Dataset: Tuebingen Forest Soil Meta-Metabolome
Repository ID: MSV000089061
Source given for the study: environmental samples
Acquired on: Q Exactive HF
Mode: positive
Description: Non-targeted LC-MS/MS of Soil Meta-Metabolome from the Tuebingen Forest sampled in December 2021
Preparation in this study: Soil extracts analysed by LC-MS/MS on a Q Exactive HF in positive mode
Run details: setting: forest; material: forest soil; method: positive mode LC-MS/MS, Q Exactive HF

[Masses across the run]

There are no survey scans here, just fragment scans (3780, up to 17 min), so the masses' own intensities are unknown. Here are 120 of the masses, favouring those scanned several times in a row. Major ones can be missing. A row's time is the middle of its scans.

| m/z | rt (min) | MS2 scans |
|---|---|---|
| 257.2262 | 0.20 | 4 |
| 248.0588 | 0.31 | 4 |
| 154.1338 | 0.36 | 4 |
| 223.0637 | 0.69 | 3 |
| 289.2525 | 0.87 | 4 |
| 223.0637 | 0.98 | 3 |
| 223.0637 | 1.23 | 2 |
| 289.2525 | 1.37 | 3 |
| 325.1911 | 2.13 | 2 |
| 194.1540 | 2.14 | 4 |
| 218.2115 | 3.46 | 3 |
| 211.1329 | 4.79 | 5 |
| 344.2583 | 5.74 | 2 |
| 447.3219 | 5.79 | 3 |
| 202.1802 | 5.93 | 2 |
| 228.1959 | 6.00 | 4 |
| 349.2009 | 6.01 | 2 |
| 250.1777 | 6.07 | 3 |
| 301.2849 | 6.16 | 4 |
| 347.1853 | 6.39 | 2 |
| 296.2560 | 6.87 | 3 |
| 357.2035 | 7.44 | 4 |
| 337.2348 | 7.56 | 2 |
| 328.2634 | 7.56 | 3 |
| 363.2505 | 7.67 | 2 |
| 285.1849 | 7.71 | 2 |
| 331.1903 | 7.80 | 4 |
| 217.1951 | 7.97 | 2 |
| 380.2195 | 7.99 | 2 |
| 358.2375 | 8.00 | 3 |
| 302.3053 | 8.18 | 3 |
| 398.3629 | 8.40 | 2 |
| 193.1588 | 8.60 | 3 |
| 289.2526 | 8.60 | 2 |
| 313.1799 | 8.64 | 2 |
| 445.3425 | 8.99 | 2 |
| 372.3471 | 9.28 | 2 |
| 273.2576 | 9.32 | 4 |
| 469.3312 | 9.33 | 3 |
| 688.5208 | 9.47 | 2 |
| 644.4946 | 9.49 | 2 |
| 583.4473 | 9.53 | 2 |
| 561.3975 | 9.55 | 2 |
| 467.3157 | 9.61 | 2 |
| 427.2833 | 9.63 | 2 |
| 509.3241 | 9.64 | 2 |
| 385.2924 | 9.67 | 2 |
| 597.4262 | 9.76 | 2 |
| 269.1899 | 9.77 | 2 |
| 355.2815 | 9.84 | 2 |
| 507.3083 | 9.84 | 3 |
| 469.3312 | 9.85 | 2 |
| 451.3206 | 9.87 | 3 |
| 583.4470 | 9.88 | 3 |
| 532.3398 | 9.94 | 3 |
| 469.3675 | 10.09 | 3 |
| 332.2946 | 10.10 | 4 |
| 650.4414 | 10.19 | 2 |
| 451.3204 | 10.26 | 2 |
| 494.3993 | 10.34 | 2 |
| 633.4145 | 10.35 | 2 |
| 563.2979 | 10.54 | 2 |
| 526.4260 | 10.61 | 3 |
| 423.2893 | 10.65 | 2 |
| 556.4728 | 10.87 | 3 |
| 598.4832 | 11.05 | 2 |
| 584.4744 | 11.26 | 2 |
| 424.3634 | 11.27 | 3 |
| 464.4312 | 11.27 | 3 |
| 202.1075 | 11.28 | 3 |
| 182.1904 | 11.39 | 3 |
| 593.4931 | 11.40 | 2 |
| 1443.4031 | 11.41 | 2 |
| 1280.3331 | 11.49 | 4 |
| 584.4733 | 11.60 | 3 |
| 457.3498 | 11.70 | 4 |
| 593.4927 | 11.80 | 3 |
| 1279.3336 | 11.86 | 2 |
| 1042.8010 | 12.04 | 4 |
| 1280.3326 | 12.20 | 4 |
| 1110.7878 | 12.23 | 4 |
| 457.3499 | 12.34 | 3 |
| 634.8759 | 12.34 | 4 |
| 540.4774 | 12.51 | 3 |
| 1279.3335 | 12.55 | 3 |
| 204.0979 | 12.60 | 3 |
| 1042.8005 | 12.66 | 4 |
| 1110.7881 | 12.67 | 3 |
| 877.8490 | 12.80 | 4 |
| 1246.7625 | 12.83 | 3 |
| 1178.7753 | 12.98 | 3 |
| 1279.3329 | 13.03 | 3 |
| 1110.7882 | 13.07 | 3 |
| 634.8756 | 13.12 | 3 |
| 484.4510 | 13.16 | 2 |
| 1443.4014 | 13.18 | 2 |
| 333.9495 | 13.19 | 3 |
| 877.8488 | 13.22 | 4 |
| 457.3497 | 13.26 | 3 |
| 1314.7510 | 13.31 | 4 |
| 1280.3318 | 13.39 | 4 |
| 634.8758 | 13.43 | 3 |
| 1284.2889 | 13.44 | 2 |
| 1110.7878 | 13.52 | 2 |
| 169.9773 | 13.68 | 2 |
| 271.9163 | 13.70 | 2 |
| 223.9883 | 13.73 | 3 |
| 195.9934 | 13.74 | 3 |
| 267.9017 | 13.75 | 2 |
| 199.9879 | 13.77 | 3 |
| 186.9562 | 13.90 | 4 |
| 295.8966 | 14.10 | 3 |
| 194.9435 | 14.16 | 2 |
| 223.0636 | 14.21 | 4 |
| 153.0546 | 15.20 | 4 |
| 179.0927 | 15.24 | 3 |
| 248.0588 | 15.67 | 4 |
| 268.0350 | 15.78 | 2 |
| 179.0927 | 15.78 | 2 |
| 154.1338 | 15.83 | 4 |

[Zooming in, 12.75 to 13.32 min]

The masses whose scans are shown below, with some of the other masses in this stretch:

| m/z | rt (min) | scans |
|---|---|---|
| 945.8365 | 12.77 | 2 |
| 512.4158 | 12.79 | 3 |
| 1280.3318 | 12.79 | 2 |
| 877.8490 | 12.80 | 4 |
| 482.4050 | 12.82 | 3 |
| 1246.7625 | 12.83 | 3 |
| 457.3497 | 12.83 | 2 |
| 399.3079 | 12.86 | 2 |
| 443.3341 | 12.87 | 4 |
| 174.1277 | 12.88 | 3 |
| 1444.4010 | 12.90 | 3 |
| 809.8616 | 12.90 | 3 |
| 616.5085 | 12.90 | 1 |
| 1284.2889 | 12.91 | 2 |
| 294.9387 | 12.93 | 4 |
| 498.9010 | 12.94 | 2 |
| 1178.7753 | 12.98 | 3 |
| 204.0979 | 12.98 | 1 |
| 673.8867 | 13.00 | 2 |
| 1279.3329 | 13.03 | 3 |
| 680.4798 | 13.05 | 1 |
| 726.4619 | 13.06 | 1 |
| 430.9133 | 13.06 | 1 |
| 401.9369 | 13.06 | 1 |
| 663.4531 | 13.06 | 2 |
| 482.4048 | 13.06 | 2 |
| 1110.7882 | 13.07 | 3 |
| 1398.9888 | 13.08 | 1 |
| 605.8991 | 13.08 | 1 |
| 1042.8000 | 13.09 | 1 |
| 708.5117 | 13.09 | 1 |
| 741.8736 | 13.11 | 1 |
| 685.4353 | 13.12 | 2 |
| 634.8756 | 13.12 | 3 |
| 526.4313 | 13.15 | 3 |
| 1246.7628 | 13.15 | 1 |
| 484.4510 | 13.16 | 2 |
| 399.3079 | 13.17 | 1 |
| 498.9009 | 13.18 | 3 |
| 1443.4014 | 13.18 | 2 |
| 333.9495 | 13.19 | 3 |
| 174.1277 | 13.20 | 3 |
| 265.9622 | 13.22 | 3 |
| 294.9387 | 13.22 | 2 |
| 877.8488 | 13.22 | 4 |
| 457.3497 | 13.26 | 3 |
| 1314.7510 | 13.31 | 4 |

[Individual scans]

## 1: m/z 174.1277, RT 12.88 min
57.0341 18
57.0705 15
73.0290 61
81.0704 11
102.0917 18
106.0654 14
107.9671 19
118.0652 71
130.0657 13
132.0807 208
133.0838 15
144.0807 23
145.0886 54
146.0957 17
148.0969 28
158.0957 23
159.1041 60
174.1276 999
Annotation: [M+H]+ of C12H15N, probably 2,2,4-Trimethyl-1,2-dihydroquinoline, CC1=CC(C)(C)Nc2ccccc21.
Fragment ions: 57.0705: C4H9+ loss of C8H7N; 81.0704: C6H9+ loss of C6H7N; 106.0654: C7H8N+ loss of C5H8; 118.0652: C8H8N+ loss of C4H8; 130.0657: C9H8N+ loss of C3H8; 132.0807: C9H10N+ loss of C3H6; 144.0807: C10H10N+ loss of C2H6; 145.0886: C10H11N+•; 146.0957: C10H12N+ loss of C2H4; 158.0957: C11H12N+ loss of CH4; 159.1041: C11H13N+•; 174.1276: C12H16N+ (precursor)
Chance of each structure for C12H15N [M+H]+: 2,2,4-Trimethyl-1,2-dihydroquinoline, CC1=CC(C)(C)Nc2ccccc21: 0.74; none of these: 0.26

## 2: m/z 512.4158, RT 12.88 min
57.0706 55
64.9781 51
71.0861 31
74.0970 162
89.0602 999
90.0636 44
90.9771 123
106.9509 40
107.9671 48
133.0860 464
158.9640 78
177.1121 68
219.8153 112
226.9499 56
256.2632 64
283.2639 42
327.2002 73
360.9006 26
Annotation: Tentatively Dodecylheptaglycol, CCCCCCCCCCCCOCCOCCOCCOCCOCCOCCOCCO or a related isomer (C26H54O8, [M+NH4]+).
Fragment ions: 57.0706: C4H9+; 89.0602: C4H9O2+; 177.1121: C8H17O4+; 256.2632: C16H34NO+

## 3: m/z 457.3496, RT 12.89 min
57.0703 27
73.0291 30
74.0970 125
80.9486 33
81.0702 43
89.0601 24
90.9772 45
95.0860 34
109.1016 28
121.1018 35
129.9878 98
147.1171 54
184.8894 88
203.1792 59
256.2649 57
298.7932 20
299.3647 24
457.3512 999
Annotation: Low-mass fragments fit 147.1171 C11H15+, 109.1016 C8H13+, 95.0860 C7H11+, 89.0601 C4H9O2+, 81.0702 C6H9+, 74.0970 C4H12N+, 57.0703 C4H9+.

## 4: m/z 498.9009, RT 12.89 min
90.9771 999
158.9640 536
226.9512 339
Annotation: Likely salt cluster ion.

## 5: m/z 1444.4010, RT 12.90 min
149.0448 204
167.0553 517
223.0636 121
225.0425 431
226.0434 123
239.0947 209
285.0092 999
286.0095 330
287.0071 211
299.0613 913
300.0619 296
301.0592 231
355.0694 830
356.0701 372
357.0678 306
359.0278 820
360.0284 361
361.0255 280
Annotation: Likely siloxane background ion.

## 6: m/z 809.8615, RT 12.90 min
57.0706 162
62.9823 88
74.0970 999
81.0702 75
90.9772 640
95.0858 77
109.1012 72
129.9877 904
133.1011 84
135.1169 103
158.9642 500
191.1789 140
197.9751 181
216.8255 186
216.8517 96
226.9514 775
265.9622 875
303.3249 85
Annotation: Low-mass fragments fit 135.1169 C10H15+, 109.1012 C8H13+, 95.0858 C7H11+, 81.0702 C6H9+.

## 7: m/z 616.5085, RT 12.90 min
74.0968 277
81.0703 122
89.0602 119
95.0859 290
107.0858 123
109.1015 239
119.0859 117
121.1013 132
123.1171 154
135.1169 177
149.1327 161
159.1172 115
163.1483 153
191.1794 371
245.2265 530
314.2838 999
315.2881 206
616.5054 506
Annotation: Candidate ion formulas, none certain: C42H66NO2+, score 0.79. Assuming C42H66NO2+: assigned product ions: 314.2838 C22H36N+, 245.2265 C18H29+, 191.1794 C14H23+, 163.1483 C12H19+, 159.1172 C12H15+, 149.1327 C11H17+, 135.1169 C10H15+, 123.1171 C9H15+, 119.0859 C9H11+, 109.1015 C8H13+, 107.0858 C8H11+, 95.0859 C7H11+, 81.0703 C6H9+.

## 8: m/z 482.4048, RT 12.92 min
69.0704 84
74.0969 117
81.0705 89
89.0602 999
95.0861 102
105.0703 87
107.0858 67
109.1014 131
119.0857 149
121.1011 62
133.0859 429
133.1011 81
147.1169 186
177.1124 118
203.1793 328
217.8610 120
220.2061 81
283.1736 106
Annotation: Ion C25H56NO7+, likely [M+NH4]+ of C25H52O7; structure open.
Fragment ions: 69.0704: C5H9+; 81.0705: C6H9+; 95.0861: C7H11+; 105.0703: C8H9+; 107.0858: C8H11+; 109.1014: C8H13+; 119.0857: C9H11+; 147.1169: C11H15+; 203.1793: C15H23+; 220.2061: C15H26N+
Chance of each structure for C25H52O7 [M+NH4]+: CCCCCCCCCCCCCOCCOCCOCCOCCOCCOCCO: 0.21; CCCCCCCCCCCC(C)OCCOCCOCCOCCOCCOCCO (in silico): 0.12; CC(C)CCCCCCCCCCOCCOCCOCCOCCOCCOCCO: 0.03; none of these: 0.64

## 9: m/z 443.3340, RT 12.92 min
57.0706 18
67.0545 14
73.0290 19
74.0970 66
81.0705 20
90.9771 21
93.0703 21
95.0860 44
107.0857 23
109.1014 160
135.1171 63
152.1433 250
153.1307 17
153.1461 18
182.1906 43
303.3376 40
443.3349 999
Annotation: Ion formula C23H48NaO6+; adduct and structure open. Another ion of the same compound would help confirm this.

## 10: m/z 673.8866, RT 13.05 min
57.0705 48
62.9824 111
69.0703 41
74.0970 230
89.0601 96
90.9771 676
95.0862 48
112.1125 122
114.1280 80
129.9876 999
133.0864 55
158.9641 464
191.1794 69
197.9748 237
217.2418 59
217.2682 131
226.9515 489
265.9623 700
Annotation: Likely inorganic or metal-containing ion.

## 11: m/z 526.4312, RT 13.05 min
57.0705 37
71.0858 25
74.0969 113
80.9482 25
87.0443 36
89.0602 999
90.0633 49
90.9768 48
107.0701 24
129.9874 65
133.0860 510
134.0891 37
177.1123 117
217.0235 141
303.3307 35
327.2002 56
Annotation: Tentative composition C27H60NO8+.
Chance of each structure for C27H56O8 [M+NH4]+: CCCCCCCCCCCCCOCCOCCOCCOCCOCCOCCOCCO: 0.24; CC(C)CCCCCCCCCCOCCOCCOCCOCCOCCOCCOCCO: 0.03; CCCCCCCCCCCC(C)OCCOCCOCCOCCOCCOCCOCCO (in silico): 0.03; none of these: 0.70

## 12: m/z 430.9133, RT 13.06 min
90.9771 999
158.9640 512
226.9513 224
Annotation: Likely salt cluster ion.

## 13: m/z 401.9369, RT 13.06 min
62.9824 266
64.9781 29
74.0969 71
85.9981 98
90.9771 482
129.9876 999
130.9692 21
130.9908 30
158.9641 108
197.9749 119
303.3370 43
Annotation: Likely inorganic or metal-containing ion.

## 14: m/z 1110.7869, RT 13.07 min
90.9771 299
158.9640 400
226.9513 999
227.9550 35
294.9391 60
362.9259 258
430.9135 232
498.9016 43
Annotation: Likely salt cluster ion.

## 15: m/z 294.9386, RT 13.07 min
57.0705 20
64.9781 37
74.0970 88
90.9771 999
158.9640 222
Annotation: Likely salt cluster ion.

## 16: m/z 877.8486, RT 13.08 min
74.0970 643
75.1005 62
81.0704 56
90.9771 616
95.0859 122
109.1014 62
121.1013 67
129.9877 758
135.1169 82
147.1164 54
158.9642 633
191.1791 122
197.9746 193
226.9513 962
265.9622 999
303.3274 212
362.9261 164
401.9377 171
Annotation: Low-mass fragments fit 135.1169 C10H15+, 109.1014 C8H13+, 95.0859 C7H11+, 81.0704 C6H9+.

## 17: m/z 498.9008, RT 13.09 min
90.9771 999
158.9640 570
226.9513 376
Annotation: Likely salt cluster ion.

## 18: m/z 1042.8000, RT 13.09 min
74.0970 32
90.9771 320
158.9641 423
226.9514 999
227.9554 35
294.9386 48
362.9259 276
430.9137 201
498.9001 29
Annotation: Likely salt cluster ion.

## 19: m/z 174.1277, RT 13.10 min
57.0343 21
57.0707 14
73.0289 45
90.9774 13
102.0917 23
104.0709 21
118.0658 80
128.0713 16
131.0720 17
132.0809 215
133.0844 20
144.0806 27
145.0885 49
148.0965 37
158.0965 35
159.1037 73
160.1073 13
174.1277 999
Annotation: [M+H]+ of C12H15N, probably 2,2,4-Trimethyl-1,2-dihydroquinoline, CC1=CC(C)(C)Nc2ccccc21.
Fragment ions: 57.0707: C4H9+ loss of C8H7N; 118.0658: C8H8N+ loss of C4H8; 132.0809: C9H10N+ loss of C3H6; 144.0806: C10H10N+ loss of C2H6; 145.0885: C10H11N+•; 158.0965: C11H12N+ loss of CH4; 159.1037: C11H13N+•; 174.1277: C12H16N+ (precursor)
Chance of each structure for C12H15N [M+H]+: 2,2,4-Trimethyl-1,2-dihydroquinoline, CC1=CC(C)(C)Nc2ccccc21: 0.83; none of these: 0.17

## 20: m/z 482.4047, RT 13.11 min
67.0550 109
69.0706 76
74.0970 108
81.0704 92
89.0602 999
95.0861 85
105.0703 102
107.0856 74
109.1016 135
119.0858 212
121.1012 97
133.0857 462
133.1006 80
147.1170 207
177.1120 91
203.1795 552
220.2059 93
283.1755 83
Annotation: Ion C25H56NO7+, likely [M+NH4]+ of C25H52O7; structure open. Likely class: Organooxygen compounds. This scan alone may not settle the call.
Fragment ions: 67.0550: C5H7+; 69.0706: C5H9+; 81.0704: C6H9+; 95.0861: C7H11+; 105.0703: C8H9+; 107.0856: C8H11+; 109.1016: C8H13+; 119.0858: C9H11+; 147.1170: C11H15+; 203.1795: C15H23+; 220.2059: C15H26N+; 283.1755: C12H27O7+ loss of C13H29N
Chance of each structure for C25H52O7 [M+NH4]+: CCCCCCCCCCCCCOCCOCCOCCOCCOCCOCCO: 0.17; CCCCCCCCCCCC(C)OCCOCCOCCOCCOCCOCCO (in silico): 0.10; CC(C)CCCCCCCCCCOCCOCCOCCOCCOCCOCCO: 0.03; none of these: 0.70

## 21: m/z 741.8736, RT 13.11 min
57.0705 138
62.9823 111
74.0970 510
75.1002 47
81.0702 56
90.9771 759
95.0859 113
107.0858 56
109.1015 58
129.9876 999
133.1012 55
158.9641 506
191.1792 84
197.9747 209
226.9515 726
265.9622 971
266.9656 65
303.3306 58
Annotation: Low-mass fragments fit 109.1015 C8H13+, 107.0858 C8H11+, 95.0859 C7H11+, 81.0702 C6H9+, 74.0970 C4H12N+.

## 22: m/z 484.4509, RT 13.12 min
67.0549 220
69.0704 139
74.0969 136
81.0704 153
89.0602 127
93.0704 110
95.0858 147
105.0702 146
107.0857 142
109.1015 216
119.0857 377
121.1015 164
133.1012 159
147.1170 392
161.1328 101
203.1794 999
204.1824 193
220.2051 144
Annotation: Tentative composition C33H58NO+. The call may need more than this one scan.
Fragment ions: 67.0549: C5H7+; 69.0704: C5H9+; 74.0969: C4H12N+; 81.0704: C6H9+; 93.0704: C7H9+; 95.0858: C7H11+; 105.0702: C8H9+; 107.0857: C8H11+; 109.1015: C8H13+; 119.0857: C9H11+; 147.1170: C11H15+; 161.1328: C12H17+; 203.1794: C15H23+

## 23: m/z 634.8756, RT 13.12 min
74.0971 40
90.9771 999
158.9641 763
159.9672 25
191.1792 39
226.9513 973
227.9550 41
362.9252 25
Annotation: Likely salt cluster ion.

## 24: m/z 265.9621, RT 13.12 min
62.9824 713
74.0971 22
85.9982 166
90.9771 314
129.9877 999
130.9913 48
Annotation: Likely inorganic or metal-containing ion.

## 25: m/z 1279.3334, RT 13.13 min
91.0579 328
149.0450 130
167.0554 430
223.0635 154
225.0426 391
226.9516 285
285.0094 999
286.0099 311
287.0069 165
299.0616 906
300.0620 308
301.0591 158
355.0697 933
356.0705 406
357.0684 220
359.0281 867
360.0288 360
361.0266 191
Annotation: Likely siloxane background ion.

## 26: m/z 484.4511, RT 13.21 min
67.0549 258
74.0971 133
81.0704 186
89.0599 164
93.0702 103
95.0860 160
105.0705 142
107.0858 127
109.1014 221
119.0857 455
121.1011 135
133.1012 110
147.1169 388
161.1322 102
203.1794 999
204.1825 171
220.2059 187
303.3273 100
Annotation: Candidate ion formulas, none certain: C33H58NO+, score 0.76. The first would be C33H57NO as [M+H]+. Assuming C33H58NO+: assigned product ions: 220.2059 C15H26N+, 203.1794 C15H23+, 161.1322 C12H17+, 147.1169 C11H15+, 119.0857 C9H11+, 109.1014 C8H13+, 107.0858 C8H11+, 105.0705 C8H9+, 95.0860 C7H11+, 93.0702 C7H9+, 81.0704 C6H9+, 74.0971 C4H12N+, 67.0549 C5H7+.

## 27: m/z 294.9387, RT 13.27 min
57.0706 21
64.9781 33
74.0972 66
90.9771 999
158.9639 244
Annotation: Likely salt cluster ion.

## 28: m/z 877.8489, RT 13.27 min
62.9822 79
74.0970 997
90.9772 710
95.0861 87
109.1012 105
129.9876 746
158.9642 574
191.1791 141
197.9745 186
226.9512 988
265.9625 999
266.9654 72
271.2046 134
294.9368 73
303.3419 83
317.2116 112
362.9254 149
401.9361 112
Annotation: Low-mass fragments fit 109.1012 C8H13+, 95.0861 C7H11+.

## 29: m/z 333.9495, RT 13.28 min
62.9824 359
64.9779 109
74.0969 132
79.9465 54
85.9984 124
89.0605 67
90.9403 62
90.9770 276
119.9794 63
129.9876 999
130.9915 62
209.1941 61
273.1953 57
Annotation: Likely inorganic or metal-containing ion.

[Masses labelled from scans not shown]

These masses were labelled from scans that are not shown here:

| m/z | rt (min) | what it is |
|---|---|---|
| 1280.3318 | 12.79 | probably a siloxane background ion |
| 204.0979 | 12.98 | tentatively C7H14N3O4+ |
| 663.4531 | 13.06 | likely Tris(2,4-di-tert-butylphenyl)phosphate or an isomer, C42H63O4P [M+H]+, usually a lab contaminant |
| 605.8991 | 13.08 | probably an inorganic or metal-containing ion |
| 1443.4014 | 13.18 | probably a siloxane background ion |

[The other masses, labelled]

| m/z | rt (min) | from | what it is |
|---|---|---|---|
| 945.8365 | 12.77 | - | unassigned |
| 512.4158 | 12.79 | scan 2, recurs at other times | tentatively Dodecylheptaglycol or an isomer, C26H54O8 [M+NH4]+, usually a lab contaminant (perhaps background, or a peak's tail) |
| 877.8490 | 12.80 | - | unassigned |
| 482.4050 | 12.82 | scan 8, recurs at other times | probably C25H52O7 [M+NH4]+ (perhaps background, or a peak's tail) |
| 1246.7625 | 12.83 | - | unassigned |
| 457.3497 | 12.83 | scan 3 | unassigned |
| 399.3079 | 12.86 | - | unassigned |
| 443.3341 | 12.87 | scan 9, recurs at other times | probably C23H48NaO6+ (perhaps background, or a peak's tail) |
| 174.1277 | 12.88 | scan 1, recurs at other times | likely 2,2,4-Trimethyl-1,2-dihydroquinoline, C12H15N [M+H]+, usually a lab contaminant (perhaps background, or a peak's tail) |
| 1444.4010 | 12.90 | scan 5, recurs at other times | probably a siloxane background ion (perhaps background, or a peak's tail) |
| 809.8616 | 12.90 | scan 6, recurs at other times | unassigned (perhaps background, or a peak's tail) |
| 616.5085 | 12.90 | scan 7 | unassigned |
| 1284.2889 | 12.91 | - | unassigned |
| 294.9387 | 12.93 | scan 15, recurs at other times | probably a salt cluster ion (perhaps background, or a peak's tail) |
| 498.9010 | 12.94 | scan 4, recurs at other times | probably a salt cluster ion (perhaps background, or a peak's tail) |
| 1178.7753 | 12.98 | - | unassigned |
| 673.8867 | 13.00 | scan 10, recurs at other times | probably an inorganic or metal-containing ion (perhaps background, or a peak's tail) |
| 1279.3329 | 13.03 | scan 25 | probably a siloxane background ion |
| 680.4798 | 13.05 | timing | probably [M+NH4]+ of the molecule that gives 663.4531 (likely Tris(2,4-di-tert-butylphenyl)phosphate or an isomer), usually a lab contaminant |
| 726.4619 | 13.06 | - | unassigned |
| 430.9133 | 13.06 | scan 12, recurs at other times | probably a salt cluster ion (perhaps background, or a peak's tail) |
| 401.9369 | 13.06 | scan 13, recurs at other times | probably an inorganic or metal-containing ion (perhaps background, or a peak's tail) |
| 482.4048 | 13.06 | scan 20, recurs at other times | probably C25H52O7 [M+NH4]+ (perhaps background, or a peak's tail) |
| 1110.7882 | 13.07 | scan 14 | probably a salt cluster ion |
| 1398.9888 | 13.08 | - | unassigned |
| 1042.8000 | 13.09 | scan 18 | probably a salt cluster ion |
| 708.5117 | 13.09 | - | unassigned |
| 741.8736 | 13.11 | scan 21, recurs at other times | unassigned (perhaps background, or a peak's tail) |
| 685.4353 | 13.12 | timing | probably [M+Na]+ of the molecule that gives 663.4531 (likely Tris(2,4-di-tert-butylphenyl)phosphate or an isomer), usually a lab contaminant |
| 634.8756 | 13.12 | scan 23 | probably a salt cluster ion |
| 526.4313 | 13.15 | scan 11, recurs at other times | tentatively C27H60NO8+ (perhaps background, or a peak's tail) |
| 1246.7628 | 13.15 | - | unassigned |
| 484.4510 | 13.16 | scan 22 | tentatively C33H58NO+ |
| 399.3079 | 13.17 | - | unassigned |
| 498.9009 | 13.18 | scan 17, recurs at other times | probably a salt cluster ion (perhaps background, or a peak's tail) |
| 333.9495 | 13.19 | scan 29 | probably an inorganic or metal-containing ion |
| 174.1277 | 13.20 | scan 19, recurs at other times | likely 2,2,4-Trimethyl-1,2-dihydroquinoline, C12H15N [M+H]+, usually a lab contaminant (perhaps background, or a peak's tail) |
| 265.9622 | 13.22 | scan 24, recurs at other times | probably an inorganic or metal-containing ion (perhaps background, or a peak's tail) |
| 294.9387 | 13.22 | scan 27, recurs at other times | probably a salt cluster ion (perhaps background, or a peak's tail) |
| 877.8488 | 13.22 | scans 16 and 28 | unassigned |
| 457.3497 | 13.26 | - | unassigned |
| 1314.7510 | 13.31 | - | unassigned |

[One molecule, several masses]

- At 13.06 min, 3 masses probably come from one molecule, likely Tris(2,4-di-tert-butylphenyl)phosphate or an isomer (C42H63O4P), usually a lab contaminant: 663.4531 [M+H]+, 685.4353 [M+Na]+ and 680.4798 [M+NH4]+.